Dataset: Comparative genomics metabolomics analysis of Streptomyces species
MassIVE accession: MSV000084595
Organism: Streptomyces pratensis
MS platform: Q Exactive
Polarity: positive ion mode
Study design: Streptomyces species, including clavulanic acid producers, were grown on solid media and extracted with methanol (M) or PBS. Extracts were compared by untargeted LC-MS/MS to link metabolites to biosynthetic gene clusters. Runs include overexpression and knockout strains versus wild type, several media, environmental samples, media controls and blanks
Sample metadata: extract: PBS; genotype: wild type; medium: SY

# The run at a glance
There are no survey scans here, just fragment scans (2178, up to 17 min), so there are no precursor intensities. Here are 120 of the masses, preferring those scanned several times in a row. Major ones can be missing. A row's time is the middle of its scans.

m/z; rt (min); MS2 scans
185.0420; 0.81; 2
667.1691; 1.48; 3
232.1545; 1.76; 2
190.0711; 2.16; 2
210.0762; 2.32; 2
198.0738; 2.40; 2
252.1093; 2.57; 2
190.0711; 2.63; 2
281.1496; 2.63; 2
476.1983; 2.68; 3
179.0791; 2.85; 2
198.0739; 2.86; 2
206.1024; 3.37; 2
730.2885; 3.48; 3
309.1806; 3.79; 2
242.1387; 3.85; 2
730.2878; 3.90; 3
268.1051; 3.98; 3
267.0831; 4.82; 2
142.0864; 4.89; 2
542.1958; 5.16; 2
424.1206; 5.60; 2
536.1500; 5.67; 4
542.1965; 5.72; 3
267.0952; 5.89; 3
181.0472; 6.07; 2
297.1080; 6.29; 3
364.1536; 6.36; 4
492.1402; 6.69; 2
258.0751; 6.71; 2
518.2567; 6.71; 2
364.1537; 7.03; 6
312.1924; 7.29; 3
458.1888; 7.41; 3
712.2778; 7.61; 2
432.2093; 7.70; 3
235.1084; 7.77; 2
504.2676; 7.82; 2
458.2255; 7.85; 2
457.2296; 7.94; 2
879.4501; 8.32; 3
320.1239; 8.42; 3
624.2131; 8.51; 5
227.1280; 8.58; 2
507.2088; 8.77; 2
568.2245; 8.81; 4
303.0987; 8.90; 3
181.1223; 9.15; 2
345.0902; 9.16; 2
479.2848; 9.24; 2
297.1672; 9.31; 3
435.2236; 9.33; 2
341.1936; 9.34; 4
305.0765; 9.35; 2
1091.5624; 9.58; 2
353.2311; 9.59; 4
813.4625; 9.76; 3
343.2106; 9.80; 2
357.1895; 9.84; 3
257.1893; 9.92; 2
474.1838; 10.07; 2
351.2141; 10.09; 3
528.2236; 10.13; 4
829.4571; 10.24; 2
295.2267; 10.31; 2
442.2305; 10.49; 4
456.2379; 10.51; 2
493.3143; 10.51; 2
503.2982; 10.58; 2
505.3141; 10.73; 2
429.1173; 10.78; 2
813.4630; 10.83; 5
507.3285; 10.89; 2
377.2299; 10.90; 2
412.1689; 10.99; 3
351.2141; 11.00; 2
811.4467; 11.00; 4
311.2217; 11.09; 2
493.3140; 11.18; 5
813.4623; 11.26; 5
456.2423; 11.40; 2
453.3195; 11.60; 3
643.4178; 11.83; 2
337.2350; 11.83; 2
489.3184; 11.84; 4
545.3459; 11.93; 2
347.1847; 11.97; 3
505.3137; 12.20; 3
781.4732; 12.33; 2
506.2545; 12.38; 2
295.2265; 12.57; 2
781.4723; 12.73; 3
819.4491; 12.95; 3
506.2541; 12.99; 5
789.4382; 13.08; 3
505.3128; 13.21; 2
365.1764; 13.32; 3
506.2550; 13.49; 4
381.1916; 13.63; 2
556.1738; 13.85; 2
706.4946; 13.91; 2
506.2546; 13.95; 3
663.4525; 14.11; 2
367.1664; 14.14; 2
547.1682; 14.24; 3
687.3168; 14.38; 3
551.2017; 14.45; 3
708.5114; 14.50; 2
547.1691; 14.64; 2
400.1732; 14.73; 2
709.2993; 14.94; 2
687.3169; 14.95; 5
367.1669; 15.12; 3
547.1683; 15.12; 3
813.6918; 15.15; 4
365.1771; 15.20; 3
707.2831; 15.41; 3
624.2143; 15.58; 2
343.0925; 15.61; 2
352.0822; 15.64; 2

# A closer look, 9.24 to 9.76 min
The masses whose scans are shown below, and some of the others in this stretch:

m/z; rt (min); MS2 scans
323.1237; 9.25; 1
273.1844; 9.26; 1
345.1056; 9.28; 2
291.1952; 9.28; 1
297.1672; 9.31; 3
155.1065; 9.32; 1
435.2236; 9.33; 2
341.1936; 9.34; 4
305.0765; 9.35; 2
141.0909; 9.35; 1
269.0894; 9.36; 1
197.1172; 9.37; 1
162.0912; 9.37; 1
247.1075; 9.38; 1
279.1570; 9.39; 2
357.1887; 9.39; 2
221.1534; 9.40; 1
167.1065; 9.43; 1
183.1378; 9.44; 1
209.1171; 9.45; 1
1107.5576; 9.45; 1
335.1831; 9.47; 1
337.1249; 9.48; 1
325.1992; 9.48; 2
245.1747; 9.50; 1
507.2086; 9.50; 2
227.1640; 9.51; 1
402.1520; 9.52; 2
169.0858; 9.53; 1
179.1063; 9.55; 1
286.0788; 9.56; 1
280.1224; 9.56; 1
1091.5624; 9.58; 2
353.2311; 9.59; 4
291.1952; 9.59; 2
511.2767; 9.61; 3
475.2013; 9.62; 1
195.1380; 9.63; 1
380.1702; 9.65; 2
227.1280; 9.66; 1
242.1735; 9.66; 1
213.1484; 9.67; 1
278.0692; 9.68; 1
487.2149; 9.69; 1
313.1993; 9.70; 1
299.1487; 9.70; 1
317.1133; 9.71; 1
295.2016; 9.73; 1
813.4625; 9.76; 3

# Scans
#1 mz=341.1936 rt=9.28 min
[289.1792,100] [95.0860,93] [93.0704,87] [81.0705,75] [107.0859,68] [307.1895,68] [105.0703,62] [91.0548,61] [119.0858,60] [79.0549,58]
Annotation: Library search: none. No confident formula. By mass alone: 119.0858 C9H11+, 107.0859 C8H11+, 105.0703 C8H9+, 95.0860 C7H11+, 93.0704 C7H9+, 91.0548 C7H7+, 81.0705 C6H9+, 79.0549 C6H7+. Possible markers: 91.0548 (benzyl or tropylium).

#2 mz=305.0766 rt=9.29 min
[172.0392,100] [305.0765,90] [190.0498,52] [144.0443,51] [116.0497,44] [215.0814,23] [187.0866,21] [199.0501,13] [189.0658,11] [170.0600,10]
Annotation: Ion formula C14H13N2O6+; adduct and structure open. Confidence 1.00. Class: Carboxylic acids and derivatives.
Assigned peaks: 116.0497 C8H6N+ (C6H7NO6 lost); 144.0443 C9H6NO+ (C5H7NO5 lost); 170.0600 C11H8NO+ (C3H5NO5 lost); 172.0392 C10H6NO2+ (C4H7NO4 lost); 187.0866 C11H11N2O+ (C3H2O5 lost); 189.0658 C10H9N2O2+ (C4H4O4 lost); 190.0498 C10H8NO3+ (C4H5NO3 lost); 199.0501 C11H7N2O2+ (C3H6O4 lost); 215.0814 C12H11N2O2+ (C2H2O4 lost); 305.0765 C14H13N2O6+ (precursor)

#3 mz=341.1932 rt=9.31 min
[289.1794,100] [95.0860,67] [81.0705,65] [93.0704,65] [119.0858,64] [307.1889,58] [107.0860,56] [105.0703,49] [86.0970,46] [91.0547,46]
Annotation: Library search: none. No confident formula. By mass alone: 119.0858 C9H11+, 107.0860 C8H11+, 105.0703 C8H9+, 95.0860 C7H11+, 93.0704 C7H9+, 91.0547 C7H7+, 86.0970 C5H12N+, 81.0705 C6H9+. Possible markers: 91.0547 (benzyl or tropylium), 86.0970 (leucine or isoleucine immonium).

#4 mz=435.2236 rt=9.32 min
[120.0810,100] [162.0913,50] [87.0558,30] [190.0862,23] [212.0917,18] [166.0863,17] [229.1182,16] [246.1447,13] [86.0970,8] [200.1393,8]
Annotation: Likely formula C21H30N4O6 ([M+H]+, ion C21H31N4O6+). Confidence 1.00. Class: Polypeptides.
Assigned peaks: 86.0970 C5H12N+; 87.0558 C3H7N2O+; 120.0810 C8H10N+; 162.0913 C10H12NO+; 166.0863 C9H12NO2+; 190.0862 C11H12NO2+; 200.1393 C9H18N3O2+; 212.0917 C10H14NO4+; 229.1182 C10H17N2O4+; 246.1447 C10H20N3O4+ (C11H11NO2 lost)

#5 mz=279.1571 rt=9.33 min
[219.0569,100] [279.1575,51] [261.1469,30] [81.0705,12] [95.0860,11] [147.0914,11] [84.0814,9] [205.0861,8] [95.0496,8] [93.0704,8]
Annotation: Likely formula C14H24O4 ([M+Na]+, ion C14H24NaO4+).

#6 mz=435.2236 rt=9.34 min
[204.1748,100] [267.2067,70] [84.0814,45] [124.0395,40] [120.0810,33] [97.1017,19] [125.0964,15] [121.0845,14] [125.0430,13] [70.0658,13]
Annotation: Likely formula C21H30N4O6 ([M+H]+, ion C21H31N4O6+). Confidence 0.92. Class: Polypeptides. A better scan would help confirm this.
Assigned peaks: 70.0658 C4H8N+; 84.0814 C5H10N+; 97.1017 C7H13+; 120.0810 C8H10N+; 124.0395 C6H6NO2+; 125.0964 C8H13O+; 204.1748 C14H22N+; 267.2067 C15H27N2O2+ (C6H4N2O4 lost)

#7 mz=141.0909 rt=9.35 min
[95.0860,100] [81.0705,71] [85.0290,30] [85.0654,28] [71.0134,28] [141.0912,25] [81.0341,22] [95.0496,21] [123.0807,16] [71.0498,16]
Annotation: Ion formula C8H13O2+; adduct and structure open. Confidence 1.00.
Assigned peaks: 71.0134 C3H3O2+ (C5H10 lost); 71.0498 C4H7O+ (C4H6O lost); 81.0341 C5H5O+ (C3H8O lost); 81.0705 C6H9+ (C2H4O2 lost); 85.0290 C4H5O2+ (C4H8 lost); 85.0654 C5H9O+ (C3H4O lost); 95.0496 C6H7O+ (C2H6O lost); 95.0860 C7H11+ (CH2O2 lost); 123.0807 C8H11O+ (H2O lost); 141.0912 C8H13O2+ (precursor)

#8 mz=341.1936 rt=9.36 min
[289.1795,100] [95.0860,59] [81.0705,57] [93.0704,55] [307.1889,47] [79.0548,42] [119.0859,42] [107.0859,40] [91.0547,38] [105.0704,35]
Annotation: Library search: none. No confident formula. By mass alone: 119.0859 C9H11+, 107.0859 C8H11+, 105.0704 C8H9+, 95.0860 C7H11+, 93.0704 C7H9+, 91.0547 C7H7+, 81.0705 C6H9+, 79.0548 C6H7+. Possible markers: 91.0547 (benzyl or tropylium).

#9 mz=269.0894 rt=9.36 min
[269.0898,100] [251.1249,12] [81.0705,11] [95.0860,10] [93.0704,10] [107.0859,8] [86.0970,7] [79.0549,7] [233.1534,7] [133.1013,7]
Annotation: Tentative composition C13H14N2NaO3+. This ion alone may not settle the call. Confidence 0.54.
Assigned peaks: 79.0549 C6H7+ (C7H7N2NaO3 lost); 81.0705 C6H9+ (C7H5N2NaO3 lost); 93.0704 C7H9+ (C6H5N2NaO3 lost); 95.0860 C7H11+ (C6H3N2NaO3 lost); 107.0859 C8H11+ (C5H3N2NaO3 lost); 133.1013 C10H13+ (C3HN2NaO3 lost); 269.0898 C13H14N2NaO3+ (precursor)

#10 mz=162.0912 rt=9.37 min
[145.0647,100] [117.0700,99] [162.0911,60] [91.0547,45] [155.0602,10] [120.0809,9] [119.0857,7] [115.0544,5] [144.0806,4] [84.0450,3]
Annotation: Ion formula C10H12NO+; adduct and structure open. Confidence 0.99.
Assigned peaks: 91.0547 C7H7+ (C3H5NO lost); 115.0544 C9H7+ (CH5NO lost); 117.0700 C9H9+ (CH3NO lost); 119.0857 C9H11+ (HNCO lost); 120.0809 C8H10N+ (C2H2O lost); 144.0806 C10H10N+ (H2O lost); 145.0647 C10H9O+ (NH3 lost); 162.0911 C10H12NO+ (precursor)

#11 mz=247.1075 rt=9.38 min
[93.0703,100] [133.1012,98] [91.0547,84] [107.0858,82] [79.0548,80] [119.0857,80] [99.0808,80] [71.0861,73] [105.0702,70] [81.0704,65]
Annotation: Tentative composition C13H15N2O3+. This ion alone may not settle the call. Confidence 0.63.
Assigned peaks: 71.0861 C5H11+ (C8H4N2O3 lost); 79.0548 C6H7+ (C7H8N2O3 lost); 81.0704 C6H9+ (C7H6N2O3 lost); 91.0547 C7H7+ (C6H8N2O3 lost); 93.0703 C7H9+ (C6H6N2O3 lost); 99.0808 C6H11O+ (C7H4N2O2 lost); 105.0702 C8H9+ (C5H6N2O3 lost); 107.0858 C8H11+ (C5H4N2O3 lost); 119.0857 C9H11+ (C4H4N2O3 lost); 133.1012 C10H13+ (C3H2N2O3 lost)

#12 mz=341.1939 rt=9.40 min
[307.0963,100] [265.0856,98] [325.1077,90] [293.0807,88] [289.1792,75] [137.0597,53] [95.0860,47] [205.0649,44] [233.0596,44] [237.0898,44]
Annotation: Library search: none. No confident formula. By mass alone: 95.0860 C7H11+.

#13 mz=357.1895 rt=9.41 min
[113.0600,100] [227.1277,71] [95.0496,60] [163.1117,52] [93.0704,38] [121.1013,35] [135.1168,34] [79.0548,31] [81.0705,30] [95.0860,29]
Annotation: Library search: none. No confident formula. By mass alone: 163.1117 C11H15O+, 135.1168 C10H15+, 121.1013 C9H13+, 113.0600 C6H9O2+, 95.0860 C7H11+, 95.0496 C6H7O+, 93.0704 C7H9+, 81.0705 C6H9+, 79.0548 C6H7+.

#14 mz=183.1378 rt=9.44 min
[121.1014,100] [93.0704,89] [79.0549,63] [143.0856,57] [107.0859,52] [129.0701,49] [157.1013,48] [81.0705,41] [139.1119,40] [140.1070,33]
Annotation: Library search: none. No confident formula. By mass alone: 140.1070 C8H14NO+, 139.1119 C9H15O+, 121.1014 C9H13+, 107.0859 C8H11+, 93.0704 C7H9+, 81.0705 C6H9+, 79.0549 C6H7+.

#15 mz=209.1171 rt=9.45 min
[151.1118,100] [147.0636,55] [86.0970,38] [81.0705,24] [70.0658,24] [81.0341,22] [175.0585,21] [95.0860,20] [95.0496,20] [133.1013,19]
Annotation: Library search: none. No confident formula. By mass alone: 151.1118 C10H15O+, 133.1013 C10H13+, 95.0860 C7H11+, 95.0496 C6H7O+, 86.0970 C5H12N+, 81.0705 C6H9+, 81.0341 C5H5O+, 70.0658 C4H8N+. Possible markers: 86.0970 (leucine or isoleucine immonium), 70.0658 (proline immonium).

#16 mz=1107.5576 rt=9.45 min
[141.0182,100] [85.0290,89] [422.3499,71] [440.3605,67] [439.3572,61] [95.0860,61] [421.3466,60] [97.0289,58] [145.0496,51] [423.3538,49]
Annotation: Tentatively CC1(C)CC2C3=CCC4C5(C)CCC(OC6OC(C(=O)O)C(O)C(O)C6OC6OC(CO)C(O)C(O)C6OC6OC(CO)C(O)C(O)C6O)C(C)(CO)C5CCC4(C)C3(C)CCC2(C)C(OC2OCC(O)C(O)C2O)C1O or a related isomer (C53H86O24, [M+H]+). Confidence 0.53. Class: Prenol lipids.
Assigned peaks: 85.0290 C4H5O2+; 95.0860 C7H11+; 97.0289 C5H5O2+; 141.0182 C6H5O4+; 145.0496 C6H9O4+; 421.3466 C30H45O+; 439.3572 C30H47O2+

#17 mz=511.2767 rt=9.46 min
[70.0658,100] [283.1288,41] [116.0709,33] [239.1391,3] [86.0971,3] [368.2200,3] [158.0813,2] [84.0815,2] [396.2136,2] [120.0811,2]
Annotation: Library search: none. Formula candidates: C24H39N4O8+ 0.20. By mass alone: 116.0709 C5H10NO2+, 70.0658 C4H8N+. Possible markers: 70.0658 (proline immonium).

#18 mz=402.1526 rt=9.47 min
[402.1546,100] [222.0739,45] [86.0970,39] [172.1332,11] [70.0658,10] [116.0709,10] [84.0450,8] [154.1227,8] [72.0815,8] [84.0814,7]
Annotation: Likely formula C19H25NO7 ([M+Na]+, ion C19H25NNaO7+). This ion alone may not settle the call. Confidence 0.79.
Assigned peaks: 70.0658 C4H8N+; 72.0815 C4H10N+; 84.0450 C4H6NO+; 84.0814 C5H10N+; 86.0970 C5H12N+; 116.0709 C5H10NO2+; 154.1227 C9H16NO+; 172.1332 C9H18NO2+; 222.0739 C9H13NNaO4+ (C10H12O3 lost); 402.1546 C19H25NNaO7+ (precursor)

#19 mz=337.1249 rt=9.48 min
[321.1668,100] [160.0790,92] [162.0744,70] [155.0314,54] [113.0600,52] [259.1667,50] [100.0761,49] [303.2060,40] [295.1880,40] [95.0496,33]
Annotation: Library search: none. No confident formula. By mass alone: 113.0600 C6H9O2+, 100.0761 C5H10NO+, 95.0496 C6H7O+.

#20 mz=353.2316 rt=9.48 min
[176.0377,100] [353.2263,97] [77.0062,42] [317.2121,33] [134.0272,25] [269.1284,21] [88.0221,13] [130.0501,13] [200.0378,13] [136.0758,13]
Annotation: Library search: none. No confident formula. Neutral losses: 2 H2O to 317.2121. By mass alone: 136.0758 C8H10NO+, 130.0501 C5H8NO3+.

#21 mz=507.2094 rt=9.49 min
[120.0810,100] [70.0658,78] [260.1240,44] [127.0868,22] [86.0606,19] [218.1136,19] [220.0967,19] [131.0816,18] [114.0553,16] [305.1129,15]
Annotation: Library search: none. Formula candidates: C23H31N4O9+ 0.12. By mass alone: 131.0816 C5H11N2O2+, 127.0868 C6H11N2O+, 120.0810 C8H10N+, 114.0553 C5H8NO2+, 86.0606 C4H8NO+, 70.0658 C4H8N+. Possible markers: 120.0810 (phenylalanine immonium), 70.0658 (proline immonium).

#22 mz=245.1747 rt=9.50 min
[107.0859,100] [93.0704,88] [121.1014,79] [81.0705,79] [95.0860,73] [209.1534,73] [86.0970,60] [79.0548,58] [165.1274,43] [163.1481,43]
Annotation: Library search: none. No confident formula. Neutral losses: 2 H2O to 209.1534. By mass alone: 95.0860 C7H11+, 86.0970 C5H12N+, 81.0705 C6H9+. Possible markers: 86.0970 (leucine or isoleucine immonium).

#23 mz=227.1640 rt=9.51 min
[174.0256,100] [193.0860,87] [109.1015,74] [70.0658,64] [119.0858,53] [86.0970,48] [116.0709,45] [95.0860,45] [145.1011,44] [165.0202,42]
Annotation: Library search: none. No confident formula. By mass alone: 109.1015 C8H13+, 95.0860 C7H11+.

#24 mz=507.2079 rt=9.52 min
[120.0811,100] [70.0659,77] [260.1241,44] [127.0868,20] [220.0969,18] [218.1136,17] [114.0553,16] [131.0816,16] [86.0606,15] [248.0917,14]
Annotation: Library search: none. Formula candidates: C23H31N4O9+ 0.12. By mass alone: 131.0816 C5H11N2O2+, 127.0868 C6H11N2O+, 120.0811 C8H10N+, 114.0553 C5H8NO2+, 86.0606 C4H8NO+. Possible markers: 120.0811 (phenylalanine immonium).

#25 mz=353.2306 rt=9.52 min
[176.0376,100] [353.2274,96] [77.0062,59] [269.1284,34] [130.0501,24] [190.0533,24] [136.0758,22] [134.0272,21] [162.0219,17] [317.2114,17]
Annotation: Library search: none. No confident formula. By mass alone: 136.0758 C8H10NO+, 130.0501 C5H8NO3+. Possible markers: 136.0758 (tyrosine immonium).

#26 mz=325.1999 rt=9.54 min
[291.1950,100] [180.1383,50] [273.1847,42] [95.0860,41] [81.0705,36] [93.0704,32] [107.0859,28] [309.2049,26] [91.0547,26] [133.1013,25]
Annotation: Ion formula C18H29O5+; adduct and structure open. Confidence 0.99.
Assigned peaks: 81.0705 C6H9+; 91.0547 C7H7+; 93.0704 C7H9+; 95.0860 C7H11+; 107.0859 C8H11+; 133.1013 C10H13+ (C8H16O5 lost)

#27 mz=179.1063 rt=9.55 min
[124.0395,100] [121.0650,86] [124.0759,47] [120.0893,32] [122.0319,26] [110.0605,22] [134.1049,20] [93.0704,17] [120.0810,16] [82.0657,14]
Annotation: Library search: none. No confident formula. By mass alone: 124.0759 C7H10NO+, 121.0650 C8H9O+, 120.0810 C8H10N+, 110.0605 C6H8NO+, 93.0704 C7H9+. Possible markers: 120.0810 (phenylalanine immonium).

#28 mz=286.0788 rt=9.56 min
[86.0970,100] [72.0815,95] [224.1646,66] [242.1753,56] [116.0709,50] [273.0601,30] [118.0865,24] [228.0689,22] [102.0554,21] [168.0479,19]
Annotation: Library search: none. No confident formula. By mass alone: 118.0865 C5H12NO2+, 116.0709 C5H10NO2+, 102.0554 C4H8NO2+, 72.0815 C4H10N+.

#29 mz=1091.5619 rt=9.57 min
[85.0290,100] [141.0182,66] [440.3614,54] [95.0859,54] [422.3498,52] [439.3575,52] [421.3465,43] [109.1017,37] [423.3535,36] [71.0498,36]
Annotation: Tentatively Kudzusaponin SA3, CC1OC(OC2C(OC3C(OC4CCC5(C)C(CCC6(C)C5CC=C5C7CC(C)(C)C(O)C(OC8OCC(O)C(O)C8O)C7(C)CCC56C)C4(C)CO)OC(C(=O)O)C(O)C3O)OC(CO)C(O)C2O)C(O)C(O)C1O or a related isomer (C53H86O23, [M+H]+). Confidence 0.52. Class: Prenol lipids.
Assigned peaks: 71.0498 C4H7O+; 85.0290 C4H5O2+; 95.0859 C7H11+; 109.1017 C8H13+; 141.0182 C6H5O4+; 421.3465 C30H45O+; 439.3575 C30H47O2+
Structure candidates for C53H86O23 [M+H]+, most likely first: Kudzusaponin SA3, CC1OC(OC2C(OC3C(OC4CCC5(C)C(CCC6(C)C5CC=C5C7CC(C)(C)C(O)C(OC8OCC(O)C(O)C8O)C7(C)CCC56C)C4(C)CO)OC(C(=O)O)C(O)C3O)OC(CO)C(O)C2O)C(O)C(O)C1O, p=11%; CC1OC(OC2C(OC3C(OC4CCC5(C)C(CCC6(C)C5CC=C5C7CC(C)(CO)CC(O)C7(C)CCC56C)C4(C)CO)OC(C(=O)O)C(O)C3O)OC(CO)C(O)C2OC2OCC(O)C(O)C2O)C(O)C(O)C1O, p=4%; not listed, p=85%

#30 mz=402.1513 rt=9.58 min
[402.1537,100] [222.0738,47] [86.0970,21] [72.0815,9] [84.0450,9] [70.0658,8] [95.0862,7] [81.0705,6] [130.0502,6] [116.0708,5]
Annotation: Tentative composition C19H25NNaO7+. This ion alone may not settle the call. Confidence 0.74.
Assigned peaks: 70.0658 C4H8N+; 72.0815 C4H10N+; 81.0705 C6H9+; 84.0450 C4H6NO+; 86.0970 C5H12N+; 95.0862 C7H11+; 116.0708 C5H10NO2+; 130.0502 C5H8NO3+; 222.0738 C9H13NNaO4+ (C10H12O3 lost); 402.1537 C19H25NNaO7+ (precursor)

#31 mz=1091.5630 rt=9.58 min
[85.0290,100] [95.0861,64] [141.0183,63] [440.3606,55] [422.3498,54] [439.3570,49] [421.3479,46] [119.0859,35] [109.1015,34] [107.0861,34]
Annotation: Tentatively Kudzusaponin SA3, CC1OC(OC2C(OC3C(OC4CCC5(C)C(CCC6(C)C5CC=C5C7CC(C)(C)C(O)C(OC8OCC(O)C(O)C8O)C7(C)CCC56C)C4(C)CO)OC(C(=O)O)C(O)C3O)OC(CO)C(O)C2O)C(O)C(O)C1O or a related isomer (C53H86O23, [M+H]+). Confidence 0.52. Class: Prenol lipids.
Assigned peaks: 85.0290 C4H5O2+; 95.0861 C7H11+; 107.0861 C8H11+; 109.1015 C8H13+; 119.0859 C9H11+; 141.0183 C6H5O4+; 421.3479 C30H45O+; 439.3570 C30H47O2+
Structure candidates for C53H86O23 [M+H]+, most likely first: Kudzusaponin SA3, CC1OC(OC2C(OC3C(OC4CCC5(C)C(CCC6(C)C5CC=C5C7CC(C)(C)C(O)C(OC8OCC(O)C(O)C8O)C7(C)CCC56C)C4(C)CO)OC(C(=O)O)C(O)C3O)OC(CO)C(O)C2O)C(O)C(O)C1O, p=10%; CC1OC(OC2C(OC3C(OC4CCC5(C)C(CCC6(C)C5CC=C5C7CC(C)(CO)CC(O)C7(C)CCC56C)C4(C)CO)OC(C(=O)O)C(O)C3O)OC(CO)C(O)C2OC2OCC(O)C(O)C2O)C(O)C(O)C1O, p=4%; not listed, p=86%

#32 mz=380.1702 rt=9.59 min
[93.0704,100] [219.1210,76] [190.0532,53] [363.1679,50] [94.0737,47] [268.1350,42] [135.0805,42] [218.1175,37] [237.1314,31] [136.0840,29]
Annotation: Tentative composition C19H26NO7+. Confidence 0.77.
Assigned peaks: 93.0704 C7H9+; 135.0805 C9H11O+; 218.1175 C13H16NO2+ (C6H10O5 lost); 363.1679 C19H25NO6+•

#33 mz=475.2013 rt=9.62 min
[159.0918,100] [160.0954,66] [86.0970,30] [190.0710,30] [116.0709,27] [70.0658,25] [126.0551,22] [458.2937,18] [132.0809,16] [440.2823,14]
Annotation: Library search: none. Formula candidates: C23H31N4O5S+ 0.20. By mass alone: 159.0918 C10H11N2+, 132.0809 C9H10N+, 126.0551 C6H8NO2+, 116.0709 C5H10NO2+, 86.0970 C5H12N+, 70.0658 C4H8N+. Possible markers: 159.0918 (tryptophan immonium), 86.0970 (leucine or isoleucine immonium), 70.0658 (proline immonium).

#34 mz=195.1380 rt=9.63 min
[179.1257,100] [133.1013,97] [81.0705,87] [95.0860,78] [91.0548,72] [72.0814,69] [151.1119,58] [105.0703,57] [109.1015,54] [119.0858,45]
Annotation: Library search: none. No confident formula. By mass alone: 151.1119 C10H15O+, 133.1013 C10H13+, 119.0858 C9H11+, 109.1015 C8H13+, 105.0703 C8H9+, 95.0860 C7H11+, 91.0548 C7H7+, 81.0705 C6H9+, 72.0814 C4H10N+. Possible markers: 91.0548 (benzyl or tropylium).

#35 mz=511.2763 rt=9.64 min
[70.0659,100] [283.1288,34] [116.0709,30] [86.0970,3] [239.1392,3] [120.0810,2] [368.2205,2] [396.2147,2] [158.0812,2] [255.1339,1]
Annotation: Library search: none. Formula candidates: C24H39N4O8+ 0.10. By mass alone: 116.0709 C5H10NO2+.

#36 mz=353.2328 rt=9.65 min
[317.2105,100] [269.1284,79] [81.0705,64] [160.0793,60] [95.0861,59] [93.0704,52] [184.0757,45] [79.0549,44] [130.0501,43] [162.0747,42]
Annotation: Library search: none. No confident formula. By mass alone: 130.0501 C5H8NO3+, 95.0861 C7H11+, 93.0704 C7H9+, 81.0705 C6H9+, 79.0549 C6H7+.

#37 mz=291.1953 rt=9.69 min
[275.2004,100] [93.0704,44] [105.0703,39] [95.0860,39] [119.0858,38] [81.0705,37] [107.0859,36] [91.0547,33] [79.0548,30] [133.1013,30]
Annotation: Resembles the [M+H-2H2O]+ spectrum of FA 18:2;O3 (m/z 293.2111); the precursor differs by -H2. 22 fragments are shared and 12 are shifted. That gives C18H27O3+. Treat the relationship as a lead only.
Assigned peaks: 79.0548 C6H7+; 81.0705 C6H9+; 91.0547 C7H7+; 93.0704 C7H9+ (C11H18O3 lost); 95.0860 C7H11+ (C11H16O3 lost); 105.0703 C8H9+ (C10H18O3 lost); 107.0859 C8H11+ (C10H16O3 lost); 119.0858 C9H11+ (C9H16O3 lost); 133.1013 C10H13+ (C8H14O3 lost)

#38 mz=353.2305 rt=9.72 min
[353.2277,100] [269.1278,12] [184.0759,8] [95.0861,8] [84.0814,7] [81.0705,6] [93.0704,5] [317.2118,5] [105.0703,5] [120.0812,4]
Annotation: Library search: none. No confident formula. By mass alone: 120.0812 C8H10N+, 105.0703 C8H9+, 95.0861 C7H11+, 93.0704 C7H9+, 84.0814 C5H10N+, 81.0705 C6H9+. Possible markers: 120.0812 (phenylalanine immonium), 84.0814 (lysine or pipecolate immonium).

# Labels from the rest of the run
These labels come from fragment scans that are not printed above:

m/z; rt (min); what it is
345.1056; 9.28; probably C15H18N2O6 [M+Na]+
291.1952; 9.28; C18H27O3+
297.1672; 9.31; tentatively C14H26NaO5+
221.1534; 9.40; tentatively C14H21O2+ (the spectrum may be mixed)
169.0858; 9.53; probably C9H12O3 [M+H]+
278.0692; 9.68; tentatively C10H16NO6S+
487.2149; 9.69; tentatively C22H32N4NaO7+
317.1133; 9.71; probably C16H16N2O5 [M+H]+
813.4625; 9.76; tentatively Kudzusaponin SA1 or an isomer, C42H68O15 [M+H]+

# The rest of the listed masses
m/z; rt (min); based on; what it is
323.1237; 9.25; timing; probably [M+H]+ of the molecule that gives 345.1056 (C15H18N2O6)
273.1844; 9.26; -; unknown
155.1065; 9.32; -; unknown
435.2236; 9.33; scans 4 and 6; probably C21H30N4O6 [M+H]+
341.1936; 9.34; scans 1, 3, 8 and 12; unknown
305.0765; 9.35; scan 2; C14H13N2O6+
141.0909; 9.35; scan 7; C8H13O2+
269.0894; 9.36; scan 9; tentatively C13H14N2NaO3+
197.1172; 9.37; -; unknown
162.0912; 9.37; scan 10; C10H12NO+
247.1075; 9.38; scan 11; tentatively C13H15N2O3+
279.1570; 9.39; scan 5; probably C14H24O4 [M+Na]+
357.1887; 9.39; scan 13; unknown
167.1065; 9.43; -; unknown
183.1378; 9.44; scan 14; unknown
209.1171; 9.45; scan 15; unknown
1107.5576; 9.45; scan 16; tentatively CC1(C)CC2C3=CCC4C5(C)CCC(OC6OC(C(=O)O)C(O)C(O)C6OC6OC(CO)C(O)C(O)C6OC6OC(CO)C(O)C(O)C6O)C(C)(CO)C5CCC4(C)C3(C)CCC2(C)C(OC2OCC(O)C(O)C2O)C1O or an isomer, C53H86O24 [M+H]+
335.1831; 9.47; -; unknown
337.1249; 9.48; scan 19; unknown
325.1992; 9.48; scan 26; C18H29O5+
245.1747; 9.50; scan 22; unknown
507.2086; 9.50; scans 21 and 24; unknown
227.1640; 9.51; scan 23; unknown
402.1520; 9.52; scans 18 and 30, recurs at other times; probably C19H25NO7 [M+Na]+ (perhaps background, or a peak's tail)
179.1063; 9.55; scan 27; unknown
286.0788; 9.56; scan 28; unknown
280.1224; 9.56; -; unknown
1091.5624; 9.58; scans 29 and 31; tentatively Kudzusaponin SA3 or an isomer, C53H86O23 [M+H]+
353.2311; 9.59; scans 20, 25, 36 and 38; unknown
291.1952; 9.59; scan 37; C18H27O3+
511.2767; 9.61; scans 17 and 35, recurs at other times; unknown (perhaps background, or a peak's tail)
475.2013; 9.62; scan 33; unknown
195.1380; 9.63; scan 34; unknown
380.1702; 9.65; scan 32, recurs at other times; tentatively C19H26NO7+ (perhaps background, or a peak's tail)
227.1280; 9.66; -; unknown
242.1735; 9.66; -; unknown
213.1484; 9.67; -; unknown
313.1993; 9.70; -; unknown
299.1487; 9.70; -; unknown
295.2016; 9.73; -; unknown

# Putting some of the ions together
- At 9.28 min, 2 masses probably come from one molecule, C15H18N2O6: 345.1056 [M+Na]+ and 323.1237 [M+H]+.